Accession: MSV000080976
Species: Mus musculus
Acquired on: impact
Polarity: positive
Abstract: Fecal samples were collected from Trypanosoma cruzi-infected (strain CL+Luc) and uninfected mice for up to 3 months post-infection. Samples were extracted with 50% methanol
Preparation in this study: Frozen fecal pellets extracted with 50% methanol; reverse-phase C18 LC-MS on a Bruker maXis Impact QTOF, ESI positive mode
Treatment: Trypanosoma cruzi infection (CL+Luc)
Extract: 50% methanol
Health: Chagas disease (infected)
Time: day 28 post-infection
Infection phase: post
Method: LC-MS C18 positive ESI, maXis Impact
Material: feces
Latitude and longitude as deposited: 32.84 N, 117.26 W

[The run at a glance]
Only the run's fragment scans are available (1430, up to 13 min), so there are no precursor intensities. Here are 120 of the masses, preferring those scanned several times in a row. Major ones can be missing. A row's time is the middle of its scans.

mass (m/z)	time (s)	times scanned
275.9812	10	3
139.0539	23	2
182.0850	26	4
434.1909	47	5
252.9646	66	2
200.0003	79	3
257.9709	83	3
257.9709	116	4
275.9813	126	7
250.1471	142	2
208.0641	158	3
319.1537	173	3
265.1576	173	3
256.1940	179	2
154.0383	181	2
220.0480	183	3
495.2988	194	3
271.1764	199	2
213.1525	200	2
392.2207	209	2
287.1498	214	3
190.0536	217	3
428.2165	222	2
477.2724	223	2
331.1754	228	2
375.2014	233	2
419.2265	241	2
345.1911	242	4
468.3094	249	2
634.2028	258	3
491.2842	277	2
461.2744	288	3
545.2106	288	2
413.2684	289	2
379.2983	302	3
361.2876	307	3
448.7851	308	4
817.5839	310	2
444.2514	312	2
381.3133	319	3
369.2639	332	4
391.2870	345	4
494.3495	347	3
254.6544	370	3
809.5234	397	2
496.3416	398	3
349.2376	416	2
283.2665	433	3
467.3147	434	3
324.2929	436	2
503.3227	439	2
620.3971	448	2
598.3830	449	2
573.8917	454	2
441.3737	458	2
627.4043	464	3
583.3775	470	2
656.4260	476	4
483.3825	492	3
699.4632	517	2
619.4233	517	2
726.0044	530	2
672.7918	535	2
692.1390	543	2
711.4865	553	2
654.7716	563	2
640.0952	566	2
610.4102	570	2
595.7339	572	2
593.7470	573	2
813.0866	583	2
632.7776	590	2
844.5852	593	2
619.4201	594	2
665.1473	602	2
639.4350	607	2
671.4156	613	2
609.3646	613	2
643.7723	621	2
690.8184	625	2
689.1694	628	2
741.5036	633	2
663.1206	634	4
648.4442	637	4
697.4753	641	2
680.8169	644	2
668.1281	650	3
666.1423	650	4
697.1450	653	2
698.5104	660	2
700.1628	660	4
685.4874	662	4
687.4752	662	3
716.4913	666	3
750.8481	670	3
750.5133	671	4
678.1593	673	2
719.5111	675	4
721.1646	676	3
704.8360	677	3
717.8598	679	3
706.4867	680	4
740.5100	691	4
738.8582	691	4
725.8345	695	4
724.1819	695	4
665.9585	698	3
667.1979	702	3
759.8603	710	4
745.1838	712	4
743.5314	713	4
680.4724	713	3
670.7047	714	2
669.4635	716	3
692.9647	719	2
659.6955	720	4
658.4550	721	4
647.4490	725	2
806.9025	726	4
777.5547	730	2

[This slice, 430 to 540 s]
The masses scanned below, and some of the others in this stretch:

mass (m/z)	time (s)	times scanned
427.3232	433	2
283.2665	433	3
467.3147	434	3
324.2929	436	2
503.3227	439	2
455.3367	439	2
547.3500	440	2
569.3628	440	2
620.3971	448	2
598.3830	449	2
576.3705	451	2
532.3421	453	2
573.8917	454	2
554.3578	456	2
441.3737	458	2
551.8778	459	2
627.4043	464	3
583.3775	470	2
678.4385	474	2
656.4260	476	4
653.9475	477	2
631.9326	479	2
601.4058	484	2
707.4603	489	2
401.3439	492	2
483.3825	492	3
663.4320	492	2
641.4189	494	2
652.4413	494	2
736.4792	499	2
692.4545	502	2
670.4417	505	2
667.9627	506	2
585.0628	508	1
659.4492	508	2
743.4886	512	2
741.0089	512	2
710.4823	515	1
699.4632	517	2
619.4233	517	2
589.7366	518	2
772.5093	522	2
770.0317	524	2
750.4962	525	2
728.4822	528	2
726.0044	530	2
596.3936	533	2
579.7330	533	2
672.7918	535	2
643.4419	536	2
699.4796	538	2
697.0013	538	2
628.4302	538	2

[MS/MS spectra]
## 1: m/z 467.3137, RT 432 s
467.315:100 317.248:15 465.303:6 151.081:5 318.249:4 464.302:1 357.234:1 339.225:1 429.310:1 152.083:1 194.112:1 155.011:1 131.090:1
Ion formula probably C28H44NaO4+. This scan alone may not settle the call. (p = 0.77)

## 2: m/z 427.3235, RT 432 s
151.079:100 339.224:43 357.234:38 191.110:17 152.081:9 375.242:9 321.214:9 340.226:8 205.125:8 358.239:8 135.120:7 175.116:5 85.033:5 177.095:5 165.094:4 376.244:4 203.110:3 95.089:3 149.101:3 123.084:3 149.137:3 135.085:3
Likely formula C28H42O3 ([M+H]+, ion C28H43O3+). Much of the strong signal is not assigned to this ion.

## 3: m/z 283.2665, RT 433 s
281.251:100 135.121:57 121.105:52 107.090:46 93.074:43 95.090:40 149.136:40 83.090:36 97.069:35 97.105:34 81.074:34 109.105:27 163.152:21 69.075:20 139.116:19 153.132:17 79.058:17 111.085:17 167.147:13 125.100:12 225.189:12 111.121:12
Ion formula probably C18H35O2+. Much of the strong signal is not assigned to this ion.

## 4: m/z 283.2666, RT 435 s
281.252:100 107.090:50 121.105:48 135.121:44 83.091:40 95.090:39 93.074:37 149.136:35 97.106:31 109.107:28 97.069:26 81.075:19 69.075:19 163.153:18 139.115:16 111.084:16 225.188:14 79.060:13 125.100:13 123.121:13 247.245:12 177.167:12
Ion formula probably C18H35O2+. Much of the strong signal is not assigned to this ion.

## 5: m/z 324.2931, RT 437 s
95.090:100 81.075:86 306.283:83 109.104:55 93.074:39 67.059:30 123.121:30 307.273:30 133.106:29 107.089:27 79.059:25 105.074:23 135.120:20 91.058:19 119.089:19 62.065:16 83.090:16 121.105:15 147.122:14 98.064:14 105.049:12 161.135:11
The ion is C20H38NO2+. This scan alone may not settle the call. Much of the strong signal is not assigned to this ion.

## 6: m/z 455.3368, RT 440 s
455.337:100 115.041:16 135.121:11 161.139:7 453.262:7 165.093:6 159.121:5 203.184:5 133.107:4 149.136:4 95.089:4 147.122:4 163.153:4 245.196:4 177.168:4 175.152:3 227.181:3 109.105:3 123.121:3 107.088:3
Ion formula probably C24H48NaO6+. This scan alone may not settle the call.

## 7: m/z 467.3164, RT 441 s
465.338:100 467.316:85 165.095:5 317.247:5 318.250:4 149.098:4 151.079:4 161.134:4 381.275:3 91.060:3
Ion formula probably C28H44NaO4+. This scan alone may not settle the call.

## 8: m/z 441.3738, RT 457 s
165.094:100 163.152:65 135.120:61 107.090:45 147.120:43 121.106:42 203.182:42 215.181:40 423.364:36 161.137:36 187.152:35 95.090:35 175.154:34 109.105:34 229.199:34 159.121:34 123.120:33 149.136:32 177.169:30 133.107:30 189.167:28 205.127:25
The ion is C30H49O2+. Much of the strong signal is not assigned to this ion.

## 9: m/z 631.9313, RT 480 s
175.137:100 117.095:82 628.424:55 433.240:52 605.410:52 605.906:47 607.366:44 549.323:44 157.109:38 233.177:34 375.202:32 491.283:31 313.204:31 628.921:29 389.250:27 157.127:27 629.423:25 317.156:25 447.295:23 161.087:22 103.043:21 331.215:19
Unassigned.

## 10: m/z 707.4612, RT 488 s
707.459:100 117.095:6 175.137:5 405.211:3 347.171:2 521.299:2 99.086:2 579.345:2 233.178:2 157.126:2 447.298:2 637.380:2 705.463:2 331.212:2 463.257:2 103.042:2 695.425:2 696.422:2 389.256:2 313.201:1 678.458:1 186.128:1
Ion formula probably C34H68NaO13+. This scan alone may not settle the call.

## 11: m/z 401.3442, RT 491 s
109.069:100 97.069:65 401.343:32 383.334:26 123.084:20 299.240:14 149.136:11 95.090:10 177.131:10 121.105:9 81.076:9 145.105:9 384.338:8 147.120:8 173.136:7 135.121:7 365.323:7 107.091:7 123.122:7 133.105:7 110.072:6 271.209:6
Likely formula C27H44O2 ([M+H]+, ion C27H45O2+). Much of the strong signal is not assigned to this ion.

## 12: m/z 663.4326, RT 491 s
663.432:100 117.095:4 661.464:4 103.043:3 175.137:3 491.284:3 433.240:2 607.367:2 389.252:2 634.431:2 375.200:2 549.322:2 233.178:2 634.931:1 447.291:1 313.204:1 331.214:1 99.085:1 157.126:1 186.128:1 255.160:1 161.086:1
Losses from the precursor: C4H8 to 607.367.

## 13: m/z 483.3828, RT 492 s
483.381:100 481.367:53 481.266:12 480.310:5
Ion formula probably C30H52NaO3+.

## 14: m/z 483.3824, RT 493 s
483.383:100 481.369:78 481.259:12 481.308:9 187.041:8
Ion formula probably C30H52NaO3+.

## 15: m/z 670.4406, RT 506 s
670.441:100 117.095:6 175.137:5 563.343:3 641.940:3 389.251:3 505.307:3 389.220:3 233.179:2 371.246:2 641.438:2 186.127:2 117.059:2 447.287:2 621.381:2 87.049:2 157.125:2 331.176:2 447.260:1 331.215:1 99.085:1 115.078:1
No confident match or formula.

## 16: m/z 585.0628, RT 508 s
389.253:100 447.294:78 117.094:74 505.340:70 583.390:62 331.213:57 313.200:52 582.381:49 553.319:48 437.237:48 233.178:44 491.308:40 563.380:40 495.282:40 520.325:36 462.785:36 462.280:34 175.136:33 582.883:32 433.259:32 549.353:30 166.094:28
Not annotated.

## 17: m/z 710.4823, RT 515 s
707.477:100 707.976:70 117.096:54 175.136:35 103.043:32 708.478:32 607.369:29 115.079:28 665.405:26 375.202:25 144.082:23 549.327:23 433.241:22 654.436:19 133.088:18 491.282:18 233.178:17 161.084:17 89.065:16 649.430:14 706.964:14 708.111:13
No confident match or formula.

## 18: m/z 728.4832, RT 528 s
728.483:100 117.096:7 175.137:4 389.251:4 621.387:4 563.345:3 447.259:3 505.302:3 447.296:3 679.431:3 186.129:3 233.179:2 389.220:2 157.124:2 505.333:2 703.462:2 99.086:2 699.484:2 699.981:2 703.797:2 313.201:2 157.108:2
Not annotated.

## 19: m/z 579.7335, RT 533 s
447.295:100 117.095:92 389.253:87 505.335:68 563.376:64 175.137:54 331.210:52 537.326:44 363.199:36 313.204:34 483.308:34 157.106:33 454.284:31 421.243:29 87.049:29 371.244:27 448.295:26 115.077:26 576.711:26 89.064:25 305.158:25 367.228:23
Unknown.

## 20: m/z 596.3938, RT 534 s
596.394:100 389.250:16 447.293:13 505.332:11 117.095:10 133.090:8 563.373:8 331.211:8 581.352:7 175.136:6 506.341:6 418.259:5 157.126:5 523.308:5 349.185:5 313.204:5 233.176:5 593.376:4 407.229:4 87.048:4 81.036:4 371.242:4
Losses from the precursor: C3H9NO2 to 505.332.

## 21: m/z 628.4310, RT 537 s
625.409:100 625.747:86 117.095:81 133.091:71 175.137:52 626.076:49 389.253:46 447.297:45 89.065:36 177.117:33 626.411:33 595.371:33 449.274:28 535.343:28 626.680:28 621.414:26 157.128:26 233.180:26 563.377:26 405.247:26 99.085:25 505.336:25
Likely siloxane background ion. This scan alone may not settle the call. (p = 0.93)

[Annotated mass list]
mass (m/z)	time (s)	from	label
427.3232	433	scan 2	probably C28H42O3 [M+H]+ (the spectrum may be mixed)
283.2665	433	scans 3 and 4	tentatively C18H35O2+ (the spectrum may be mixed)
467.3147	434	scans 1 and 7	tentatively C28H44NaO4+
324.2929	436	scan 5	probably C20H38NO2+ (the spectrum may be mixed)
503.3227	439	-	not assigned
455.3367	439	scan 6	tentatively C24H48NaO6+
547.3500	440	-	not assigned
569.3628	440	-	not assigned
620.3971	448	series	probably a PEG-type polymer or detergent, in a series with steps of C2H4O
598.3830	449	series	probably a PEG-type polymer or detergent, in a series with steps of C2H4O
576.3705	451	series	probably a PEG-type polymer or detergent, in a series with steps of C2H4O
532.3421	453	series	probably a PEG-type polymer or detergent, in a series with steps of C2H4O
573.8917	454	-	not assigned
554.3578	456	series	probably a PEG-type polymer or detergent, in a series with steps of C2H4O
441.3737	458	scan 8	probably C30H49O2+ (the spectrum may be mixed)
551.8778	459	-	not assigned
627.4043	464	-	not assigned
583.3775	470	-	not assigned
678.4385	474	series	probably a PEG-type polymer or detergent, in a series with steps of C2H4O
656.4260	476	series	probably a PEG-type polymer or detergent, in a series with steps of C2H4O
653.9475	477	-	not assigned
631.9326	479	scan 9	not assigned
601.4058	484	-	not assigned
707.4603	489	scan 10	tentatively C34H68NaO13+, in a PEG-type series, so probably a contaminant
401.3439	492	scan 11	probably C27H44O2 [M+H]+ (the spectrum may be mixed)
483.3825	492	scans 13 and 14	tentatively C30H52NaO3+
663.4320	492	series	probably a PEG-type polymer or detergent, in a series with steps of C2H4O
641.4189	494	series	probably a PEG-type polymer or detergent, in a series with steps of C2H4O
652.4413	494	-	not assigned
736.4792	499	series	probably a PEG-type polymer or detergent, in a series with steps of C2H4O
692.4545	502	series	probably a PEG-type polymer or detergent, in a series with steps of C2H4O
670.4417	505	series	probably a PEG-type polymer or detergent, in a series with steps of C2H4O
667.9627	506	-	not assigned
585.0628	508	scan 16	not assigned
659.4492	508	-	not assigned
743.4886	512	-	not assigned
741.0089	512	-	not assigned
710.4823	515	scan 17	not assigned
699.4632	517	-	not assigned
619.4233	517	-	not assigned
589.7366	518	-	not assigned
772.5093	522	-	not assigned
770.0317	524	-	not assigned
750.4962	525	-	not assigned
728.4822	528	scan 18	not assigned
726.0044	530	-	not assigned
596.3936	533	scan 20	not assigned
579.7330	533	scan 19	not assigned
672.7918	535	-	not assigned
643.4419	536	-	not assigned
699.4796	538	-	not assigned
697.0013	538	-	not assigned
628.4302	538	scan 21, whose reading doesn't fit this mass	not assigned